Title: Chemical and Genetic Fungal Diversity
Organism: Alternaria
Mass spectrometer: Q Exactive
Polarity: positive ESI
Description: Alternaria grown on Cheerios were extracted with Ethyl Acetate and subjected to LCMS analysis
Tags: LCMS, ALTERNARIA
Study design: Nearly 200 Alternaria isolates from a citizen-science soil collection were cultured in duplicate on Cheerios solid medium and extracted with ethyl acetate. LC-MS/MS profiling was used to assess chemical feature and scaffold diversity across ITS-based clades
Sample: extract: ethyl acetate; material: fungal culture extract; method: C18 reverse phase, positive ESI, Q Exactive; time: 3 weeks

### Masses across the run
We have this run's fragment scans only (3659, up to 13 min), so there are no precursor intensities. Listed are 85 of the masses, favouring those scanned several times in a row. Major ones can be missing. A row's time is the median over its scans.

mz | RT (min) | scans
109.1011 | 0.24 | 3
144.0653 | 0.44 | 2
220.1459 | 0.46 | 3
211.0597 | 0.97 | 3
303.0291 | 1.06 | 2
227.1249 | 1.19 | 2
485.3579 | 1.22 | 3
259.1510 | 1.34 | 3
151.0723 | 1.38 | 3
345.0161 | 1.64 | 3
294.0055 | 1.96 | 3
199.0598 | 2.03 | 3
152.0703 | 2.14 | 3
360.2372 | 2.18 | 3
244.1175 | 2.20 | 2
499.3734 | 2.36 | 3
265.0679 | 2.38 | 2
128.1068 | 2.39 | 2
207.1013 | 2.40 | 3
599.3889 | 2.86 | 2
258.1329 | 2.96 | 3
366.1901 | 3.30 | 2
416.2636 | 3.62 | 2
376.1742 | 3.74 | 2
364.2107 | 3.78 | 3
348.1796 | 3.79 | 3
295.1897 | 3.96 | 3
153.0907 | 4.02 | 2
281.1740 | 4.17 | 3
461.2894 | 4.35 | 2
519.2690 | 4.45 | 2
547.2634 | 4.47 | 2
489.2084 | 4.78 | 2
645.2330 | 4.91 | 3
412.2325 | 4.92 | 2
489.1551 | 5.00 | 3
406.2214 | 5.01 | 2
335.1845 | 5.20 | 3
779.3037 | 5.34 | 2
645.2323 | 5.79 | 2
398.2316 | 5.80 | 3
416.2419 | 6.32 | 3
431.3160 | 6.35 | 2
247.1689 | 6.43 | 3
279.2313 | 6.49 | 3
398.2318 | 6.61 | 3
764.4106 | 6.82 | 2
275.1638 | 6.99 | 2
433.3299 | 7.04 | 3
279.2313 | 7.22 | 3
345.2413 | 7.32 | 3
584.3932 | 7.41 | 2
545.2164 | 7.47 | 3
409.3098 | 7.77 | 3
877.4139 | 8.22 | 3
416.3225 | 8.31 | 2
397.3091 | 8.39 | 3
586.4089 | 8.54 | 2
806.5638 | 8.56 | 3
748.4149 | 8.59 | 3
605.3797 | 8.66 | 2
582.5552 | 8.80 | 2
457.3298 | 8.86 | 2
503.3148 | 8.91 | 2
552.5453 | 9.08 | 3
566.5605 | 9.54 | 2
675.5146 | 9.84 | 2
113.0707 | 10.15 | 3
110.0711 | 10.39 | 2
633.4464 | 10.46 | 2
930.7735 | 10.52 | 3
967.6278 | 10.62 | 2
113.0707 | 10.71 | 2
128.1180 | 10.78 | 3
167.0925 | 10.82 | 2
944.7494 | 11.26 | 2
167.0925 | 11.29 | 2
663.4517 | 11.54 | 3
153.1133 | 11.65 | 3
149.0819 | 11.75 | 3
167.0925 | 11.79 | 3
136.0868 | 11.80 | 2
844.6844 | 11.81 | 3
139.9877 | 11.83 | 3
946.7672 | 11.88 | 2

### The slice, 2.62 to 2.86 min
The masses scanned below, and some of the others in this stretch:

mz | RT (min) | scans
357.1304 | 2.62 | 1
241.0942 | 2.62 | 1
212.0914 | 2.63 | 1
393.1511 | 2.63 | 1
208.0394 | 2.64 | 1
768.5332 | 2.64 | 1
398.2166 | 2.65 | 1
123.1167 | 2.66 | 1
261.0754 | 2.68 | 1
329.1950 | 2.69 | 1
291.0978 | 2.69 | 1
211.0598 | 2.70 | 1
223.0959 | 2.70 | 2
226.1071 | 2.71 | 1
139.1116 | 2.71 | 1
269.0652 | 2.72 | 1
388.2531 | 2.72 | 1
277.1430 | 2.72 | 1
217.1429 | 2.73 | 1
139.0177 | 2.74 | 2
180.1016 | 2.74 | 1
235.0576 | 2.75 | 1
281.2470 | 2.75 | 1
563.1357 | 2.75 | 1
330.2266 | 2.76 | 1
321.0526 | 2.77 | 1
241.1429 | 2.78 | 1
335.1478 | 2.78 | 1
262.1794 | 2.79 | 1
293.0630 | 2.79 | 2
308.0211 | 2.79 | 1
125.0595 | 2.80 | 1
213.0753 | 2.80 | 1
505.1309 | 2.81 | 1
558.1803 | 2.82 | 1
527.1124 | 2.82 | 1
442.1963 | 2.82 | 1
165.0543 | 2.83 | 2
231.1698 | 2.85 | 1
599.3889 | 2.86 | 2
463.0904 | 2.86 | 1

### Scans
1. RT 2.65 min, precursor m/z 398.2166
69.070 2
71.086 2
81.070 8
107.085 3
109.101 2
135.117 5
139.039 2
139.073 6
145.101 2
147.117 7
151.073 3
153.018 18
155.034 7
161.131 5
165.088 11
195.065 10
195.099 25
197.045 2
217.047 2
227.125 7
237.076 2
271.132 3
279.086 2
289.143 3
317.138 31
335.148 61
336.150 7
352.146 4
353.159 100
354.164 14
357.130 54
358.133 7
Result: Mass differences fit C2H7N to 353.159. Low-mass fragments fit 155.034 C7H7O4+, 147.117 C11H15+, 135.117 C10H15+, 81.070 C6H9+.

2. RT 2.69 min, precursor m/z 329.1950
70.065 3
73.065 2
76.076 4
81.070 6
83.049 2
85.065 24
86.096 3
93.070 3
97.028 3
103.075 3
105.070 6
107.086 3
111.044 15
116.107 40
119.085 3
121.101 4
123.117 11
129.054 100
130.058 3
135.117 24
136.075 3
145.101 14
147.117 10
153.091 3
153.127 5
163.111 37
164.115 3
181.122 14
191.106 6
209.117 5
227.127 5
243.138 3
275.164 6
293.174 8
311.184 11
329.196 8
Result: Likely formula C17H28O6 ([M+H]+, ion C17H29O6+).
Assigned peaks:
  329.196 C17H29O6+ precursor
  311.184 C17H27O5+ (loss of H2O)
  293.174 C17H25O4+ (loss of 2 H2O)
  275.164 C17H23O3+ (loss of 3 H2O)
  227.127 C12H19O4+ (loss of C5H10O2)
  209.117 C12H17O3+ (loss of C5H12O3)
  181.122 C11H17O2+ (loss of C6H12O4)
  163.111 C11H15O+ (loss of C6H14O5)
  153.127 C10H17O+ (loss of C7H12O5)
  147.117 C11H15+ (loss of C6H14O6)
  145.101 C11H13+
  135.117 C10H15+ (loss of C7H14O6)
  129.054 C6H9O3+
  123.117 C9H15+
  121.101 C9H13+
  111.044 C6H7O2+
  105.070 C8H9+
  85.065 C5H9O+
  81.070 C6H9+

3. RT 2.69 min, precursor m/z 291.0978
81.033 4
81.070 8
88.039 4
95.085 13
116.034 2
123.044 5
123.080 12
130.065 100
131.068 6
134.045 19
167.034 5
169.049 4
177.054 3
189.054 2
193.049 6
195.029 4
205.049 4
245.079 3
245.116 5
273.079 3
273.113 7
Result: C14H14N2O5, [M+H]+: Indole-3-acetyl-L-aspartic acid or an isomer (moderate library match). O=C(O)CC(NC(=O)Cc1c[nH]c2ccccc12)C(=O)O.
Assigned peaks:
  134.045 C4H8NO4+ (loss of C10H7NO)
  130.065 C9H8N+ (loss of C5H7NO5)
  116.034 C4H6NO3+ (loss of C10H9NO2)
  88.039 C3H6NO2+

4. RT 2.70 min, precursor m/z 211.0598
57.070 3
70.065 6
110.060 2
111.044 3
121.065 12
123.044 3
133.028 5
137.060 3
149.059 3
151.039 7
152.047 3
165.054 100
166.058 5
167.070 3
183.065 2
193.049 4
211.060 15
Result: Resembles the [M+H]+ spectrum of methyl 4,6-dihydroxy-2,3-dimethylbenzoate (COC(=O)c1c(O)cc(O)c(C)c1C, m/z 197.0808); the precursor differs by +O -H2. Ion C10H11O5+, neutral C10H10O5. Treat the relationship as a lead only.
Assigned peaks:
  211.060 C10H11O5+ precursor
  165.054 C9H9O3+ (loss of CH2O2)
  151.039 C8H7O3+ (loss of C2H4O2)
  137.060 C8H9O2+ (loss of C2H2O3)
  123.044 C7H7O2+ (loss of C3H4O3)

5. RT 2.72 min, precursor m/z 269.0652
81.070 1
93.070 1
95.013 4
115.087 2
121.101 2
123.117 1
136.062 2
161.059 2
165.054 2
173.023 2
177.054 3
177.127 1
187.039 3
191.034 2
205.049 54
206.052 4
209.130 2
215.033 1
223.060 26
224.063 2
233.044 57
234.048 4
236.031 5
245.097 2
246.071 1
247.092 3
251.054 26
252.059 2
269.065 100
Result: Likely formula C12H12O7 ([M+H]+, ion C12H13O7+).
Assigned peaks:
  269.065 C12H13O7+ precursor
  251.054 C12H11O6+ (loss of H2O)
  233.044 C12H9O5+ (loss of 2 H2O)
  223.060 C11H11O5+ (loss of CH2O2)
  205.049 C11H9O4+ (loss of CH2O2 + H2O)
  187.039 C11H7O3+
  177.054 C10H9O3+ (loss of C2H4O4)
  95.013 C5H3O2+ (loss of C7H10O5)

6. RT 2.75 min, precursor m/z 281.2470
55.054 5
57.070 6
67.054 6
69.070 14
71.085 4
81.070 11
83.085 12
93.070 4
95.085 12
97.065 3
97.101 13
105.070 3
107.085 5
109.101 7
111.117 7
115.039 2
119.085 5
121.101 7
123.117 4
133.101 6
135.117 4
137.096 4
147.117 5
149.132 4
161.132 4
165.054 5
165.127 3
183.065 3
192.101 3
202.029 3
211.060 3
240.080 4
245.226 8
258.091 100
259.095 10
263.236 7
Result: The ion is C18H33O2+. Much of the strong signal is not assigned to this ion.

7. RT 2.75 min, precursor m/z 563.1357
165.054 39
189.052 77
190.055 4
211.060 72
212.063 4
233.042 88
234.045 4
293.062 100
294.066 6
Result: The ion is C24H28NaO14+.
Assigned peaks:
  293.062 C12H14NaO7+
  233.042 C10H10NaO5+
  211.060 C10H11O5+
  189.052 C9H10NaO3+
  165.054 C9H9O3+

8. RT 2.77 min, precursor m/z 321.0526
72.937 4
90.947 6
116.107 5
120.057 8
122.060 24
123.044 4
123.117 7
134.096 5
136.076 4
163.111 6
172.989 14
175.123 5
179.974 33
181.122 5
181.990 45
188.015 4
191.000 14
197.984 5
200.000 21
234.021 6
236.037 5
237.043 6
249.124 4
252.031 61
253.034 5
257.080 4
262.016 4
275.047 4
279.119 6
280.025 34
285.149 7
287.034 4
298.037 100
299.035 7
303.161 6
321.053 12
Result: Likely iron adduct ion: FeC13H17N2O4+.

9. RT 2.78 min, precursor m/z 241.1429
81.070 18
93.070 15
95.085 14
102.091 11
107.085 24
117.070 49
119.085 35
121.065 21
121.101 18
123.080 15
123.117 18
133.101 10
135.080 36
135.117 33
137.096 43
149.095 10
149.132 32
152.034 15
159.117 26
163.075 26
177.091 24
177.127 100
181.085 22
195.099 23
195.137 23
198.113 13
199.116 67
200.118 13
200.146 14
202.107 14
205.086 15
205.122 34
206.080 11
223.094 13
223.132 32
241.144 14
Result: Likely formula C13H20O4 ([M+H]+, ion C13H21O4+).
Assigned peaks:
  241.144 C13H21O4+ precursor
  223.132 C13H19O3+ (loss of H2O)
  205.122 C13H17O2+ (loss of 2 H2O)
  195.137 C12H19O2+ (loss of CH2O2)
  181.085 C10H13O3+ (loss of C3H8O)
  177.127 C12H17O+ (loss of CH2O2 + H2O)
  177.091 C11H13O2+
  163.075 C10H11O2+
  159.117 C12H15+
  149.132 C11H17+ (loss of C2H4O4)
  149.095 C10H13O+ (loss of C3H8O3)
  137.096 C9H13O+ (loss of C4H8O3)
  135.117 C10H15+ (loss of C3H6O4)
  135.080 C9H11O+ (loss of C4H10O3)
  123.117 C9H15+ (loss of C4H6O4)
  123.080 C8H11O+ (loss of C5H10O3)
  121.101 C9H13+ (loss of C4H8O4)
  121.065 C8H9O+ (loss of C5H12O3)
  119.085 C9H11+ (loss of C4H10O4)
  117.070 C9H9+
  107.085 C8H11+ (loss of C5H10O4)
  95.085 C7H11+ (loss of C6H10O4)
  93.070 C7H9+ (loss of C6H12O4)
  81.070 C6H9+ (loss of C7H12O4)

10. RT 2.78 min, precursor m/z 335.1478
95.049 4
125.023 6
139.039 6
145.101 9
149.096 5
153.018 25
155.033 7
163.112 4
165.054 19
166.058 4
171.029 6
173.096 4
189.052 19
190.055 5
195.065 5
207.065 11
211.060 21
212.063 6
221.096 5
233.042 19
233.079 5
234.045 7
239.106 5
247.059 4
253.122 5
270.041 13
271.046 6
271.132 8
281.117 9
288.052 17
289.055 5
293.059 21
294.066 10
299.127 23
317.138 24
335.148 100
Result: Ion formula probably C18H23O6+.
Assigned peaks:
  335.148 C18H23O6+ precursor
  317.138 C18H21O5+ (loss of H2O)
  299.127 C18H19O4+ (loss of 2 H2O)
  281.117 C18H17O3+ (loss of 3 H2O)
  271.132 C17H19O3+ (loss of CH2O2 + H2O)
  253.122 C17H17O2+
  247.059 C13H11O5+ (loss of C5H12O)
  239.106 C16H15O2+
  221.096 C16H13O+
  211.060 C10H11O5+ (loss of C8H12O)
  207.065 C11H11O4+ (loss of C7H12O2)
  195.065 C10H11O4+ (loss of C8H12O2)
  173.096 C12H13O+ (loss of C6H10O5)
  171.029 C7H7O5+ (loss of C11H16O)
  165.054 C9H9O3+ (loss of C9H14O3)
  163.112 C11H15O+ (loss of C7H8O5)
  155.033 C7H7O4+ (loss of C11H16O2)
  153.018 C7H5O4+ (loss of C11H18O2)
  149.096 C10H13O+ (loss of C8H10O5)
  145.101 C11H13+ (loss of C7H10O6)
  139.039 C7H7O3+ (loss of C11H16O3)
  125.023 C6H5O3+
  95.049 C6H7O+

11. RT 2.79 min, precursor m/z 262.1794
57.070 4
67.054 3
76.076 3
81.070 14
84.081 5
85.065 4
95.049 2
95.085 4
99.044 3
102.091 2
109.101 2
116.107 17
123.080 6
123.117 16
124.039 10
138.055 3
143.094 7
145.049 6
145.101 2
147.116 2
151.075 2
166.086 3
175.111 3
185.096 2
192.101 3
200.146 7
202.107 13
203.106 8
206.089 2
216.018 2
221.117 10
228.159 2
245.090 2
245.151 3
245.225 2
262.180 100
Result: The ion is C16H24NO2+. This scan alone may not settle the call.
Assigned peaks:
  262.180 C16H24NO2+ precursor
  203.106 C13H15O2+ (loss of C3H9N)
  192.101 C11H14NO2+ (loss of C5H10)
  185.096 C13H13O+
  175.111 C12H15O+ (loss of C4H9NO)
  166.086 C9H12NO2+ (loss of C7H12)
  151.075 C9H11O2+ (loss of C7H13N)
  147.116 C11H15+ (loss of C5H9NO2)
  138.055 C7H8NO2+ (loss of C9H16)
  124.039 C6H6NO2+ (loss of C10H18)
  123.117 C9H15+ (loss of C7H9NO2)
  123.080 C8H11O+ (loss of C8H13NO)
  116.107 C6H14NO+ (loss of C10H10O)
  109.101 C8H13+ (loss of C8H11NO2)
  102.091 C5H12NO+ (loss of C11H12O)
  99.044 C5H7O2+ (loss of C11H17N)
  95.085 C7H11+ (loss of C9H13NO2)
  95.049 C6H7O+ (loss of C10H17NO)
  85.065 C5H9O+ (loss of C11H15NO)
  84.081 C5H10N+ (loss of C11H14O2)
  81.070 C6H9+ (loss of C10H15NO2)
  76.076 C3H10NO+ (loss of C13H14O)
  67.054 C5H7+ (loss of C11H17NO2)
  57.070 C4H9+

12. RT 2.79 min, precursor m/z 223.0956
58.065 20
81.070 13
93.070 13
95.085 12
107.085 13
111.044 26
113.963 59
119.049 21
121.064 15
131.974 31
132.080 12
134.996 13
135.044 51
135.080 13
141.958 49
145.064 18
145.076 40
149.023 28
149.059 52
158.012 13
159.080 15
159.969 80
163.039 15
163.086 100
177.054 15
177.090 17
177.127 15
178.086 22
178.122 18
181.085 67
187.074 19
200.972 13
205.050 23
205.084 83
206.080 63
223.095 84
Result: Likely formula C12H14O4 ([M+H]+, ion C12H15O4+).

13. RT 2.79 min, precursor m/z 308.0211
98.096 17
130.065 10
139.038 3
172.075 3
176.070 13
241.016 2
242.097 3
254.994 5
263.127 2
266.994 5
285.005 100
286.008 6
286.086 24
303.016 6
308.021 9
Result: Low-mass fragments fit 130.065 C9H8N+, 98.096 C6H12N+.

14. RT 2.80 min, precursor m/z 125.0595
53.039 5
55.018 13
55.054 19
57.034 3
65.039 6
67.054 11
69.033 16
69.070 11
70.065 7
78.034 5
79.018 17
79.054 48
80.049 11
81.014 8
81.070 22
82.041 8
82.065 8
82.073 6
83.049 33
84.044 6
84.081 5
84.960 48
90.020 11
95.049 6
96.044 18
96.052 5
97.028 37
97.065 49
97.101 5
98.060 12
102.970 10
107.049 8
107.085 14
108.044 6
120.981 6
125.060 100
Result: Mass differences fit CO to 97.065, C2H4 to 97.028, C2H2O to 83.049, CH2O2 to 79.054. Low-mass fragments fit 107.049 C7H7O+, 97.065 C6H9O+, 97.028 C5H5O2+, 96.044 C5H6NO+, 95.049 C6H7O+, 84.044 C4H6NO+, 83.049 C5H7O+, 81.070 C6H9+, 80.049 C5H6N+, 79.054 C6H7+, 79.018 C5H3O+, 78.034 C5H4N+, 69.070 C5H9+, 69.033 C4H5O+, 67.054 C5H7+, 65.039 C5H5+, 57.034 C3H5O+, 55.054 C4H7+, 55.018 C3H3O+, 53.039 C4H5+.

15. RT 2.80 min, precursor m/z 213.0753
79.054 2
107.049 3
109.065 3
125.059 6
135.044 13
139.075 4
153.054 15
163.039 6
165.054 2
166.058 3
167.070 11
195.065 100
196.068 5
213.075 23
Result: The ion is C10H13O5+.
Assigned peaks:
  213.075 C10H13O5+ precursor
  195.065 C10H11O4+ (loss of H2O)
  167.070 C9H11O3+ (loss of CH2O2)
  163.039 C9H7O3+
  153.054 C8H9O3+ (loss of C2H4O2)
  139.075 C8H11O2+ (loss of C2H2O3)
  135.044 C8H7O2+ (loss of C2H6O3)
  125.059 C7H9O2+ (loss of C3H4O3)

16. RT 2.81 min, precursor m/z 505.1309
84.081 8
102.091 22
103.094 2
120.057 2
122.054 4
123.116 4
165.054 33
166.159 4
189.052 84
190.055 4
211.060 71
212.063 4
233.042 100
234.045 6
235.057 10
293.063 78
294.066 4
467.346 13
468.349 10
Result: Likely formula C22H26O12 ([M+Na]+, ion C22H26NaO12+).
Assigned peaks:
  293.063 C12H14NaO7+
  235.057 C10H12NaO5+
  233.042 C10H10NaO5+
  211.060 C10H11O5+
  189.052 C9H10NaO3+
  165.054 C9H9O3+

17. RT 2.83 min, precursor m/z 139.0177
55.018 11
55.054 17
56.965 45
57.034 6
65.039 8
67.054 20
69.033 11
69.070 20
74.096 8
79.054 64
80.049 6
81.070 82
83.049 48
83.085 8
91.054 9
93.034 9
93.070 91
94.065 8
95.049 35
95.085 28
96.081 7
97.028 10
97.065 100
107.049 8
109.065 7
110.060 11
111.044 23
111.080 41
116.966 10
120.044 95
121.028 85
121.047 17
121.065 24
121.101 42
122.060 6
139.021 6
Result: Low-mass fragments fit 65.039 C5H5+, 57.034 C3H5O+, 55.054 C4H7+.

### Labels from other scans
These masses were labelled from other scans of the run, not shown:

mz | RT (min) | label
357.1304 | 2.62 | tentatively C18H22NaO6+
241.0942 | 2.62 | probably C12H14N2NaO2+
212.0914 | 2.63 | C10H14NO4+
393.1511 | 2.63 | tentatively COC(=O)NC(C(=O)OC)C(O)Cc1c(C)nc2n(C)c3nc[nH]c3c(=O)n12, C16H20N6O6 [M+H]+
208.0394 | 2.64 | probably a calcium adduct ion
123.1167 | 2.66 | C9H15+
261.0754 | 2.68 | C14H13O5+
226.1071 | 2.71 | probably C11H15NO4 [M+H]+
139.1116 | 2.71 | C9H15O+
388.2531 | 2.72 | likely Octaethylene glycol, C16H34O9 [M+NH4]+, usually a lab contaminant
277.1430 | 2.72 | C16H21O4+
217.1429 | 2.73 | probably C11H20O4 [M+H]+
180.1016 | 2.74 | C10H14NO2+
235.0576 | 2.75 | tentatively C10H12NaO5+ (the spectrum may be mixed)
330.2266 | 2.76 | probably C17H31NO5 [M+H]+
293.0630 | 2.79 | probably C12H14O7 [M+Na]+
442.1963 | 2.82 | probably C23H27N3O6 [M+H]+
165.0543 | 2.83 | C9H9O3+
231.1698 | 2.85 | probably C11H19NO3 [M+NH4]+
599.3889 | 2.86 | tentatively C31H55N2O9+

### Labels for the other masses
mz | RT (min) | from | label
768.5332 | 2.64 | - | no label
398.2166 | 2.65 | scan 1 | no label
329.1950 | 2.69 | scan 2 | probably C17H28O6 [M+H]+
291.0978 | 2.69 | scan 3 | tentatively Indole-3-acetyl-L-aspartic acid or an isomer, C14H14N2O5 [M+H]+
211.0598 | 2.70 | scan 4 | probably C10H10O5 [M+H]+
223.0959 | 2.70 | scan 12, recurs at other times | probably C12H14O4 [M+H]+ (perhaps background, or a peak's tail)
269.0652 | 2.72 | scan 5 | probably C12H12O7 [M+H]+
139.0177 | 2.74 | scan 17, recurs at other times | no label (perhaps background, or a peak's tail)
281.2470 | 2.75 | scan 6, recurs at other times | probably C18H33O2+ (the spectrum may be mixed) (perhaps background, or a peak's tail)
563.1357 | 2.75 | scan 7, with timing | probably [2M+Na]+ of the molecule that gives 293.0630 (C12H14O7)
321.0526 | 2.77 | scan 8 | probably an iron adduct ion
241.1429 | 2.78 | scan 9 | probably C13H20O4 [M+H]+
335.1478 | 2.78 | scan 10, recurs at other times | tentatively C18H23O6+ (perhaps background, or a peak's tail)
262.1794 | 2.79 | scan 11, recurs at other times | probably C16H24NO2+ (perhaps background, or a peak's tail)
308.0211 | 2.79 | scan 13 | no label
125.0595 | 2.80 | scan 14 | no label
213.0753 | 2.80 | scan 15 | C10H13O5+
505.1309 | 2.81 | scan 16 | probably C22H26O12 [M+Na]+
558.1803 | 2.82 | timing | probably [2M+NH4]+ of the molecule that gives 293.0630 (C12H14O7)
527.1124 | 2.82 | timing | probably [M+2Na-H]+ of the molecule that gives 505.1309 (C22H26O12)
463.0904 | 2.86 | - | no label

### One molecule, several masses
- At 2.79 min, 3 masses probably come from one molecule, C12H14O7: 293.0630 [M+Na]+, 563.1357 [2M+Na]+ and 558.1803 [2M+NH4]+.
- At 2.81 min, 2 masses probably come from one molecule, C22H26O12: 505.1309 [M+Na]+ and 527.1124 [M+2Na-H]+.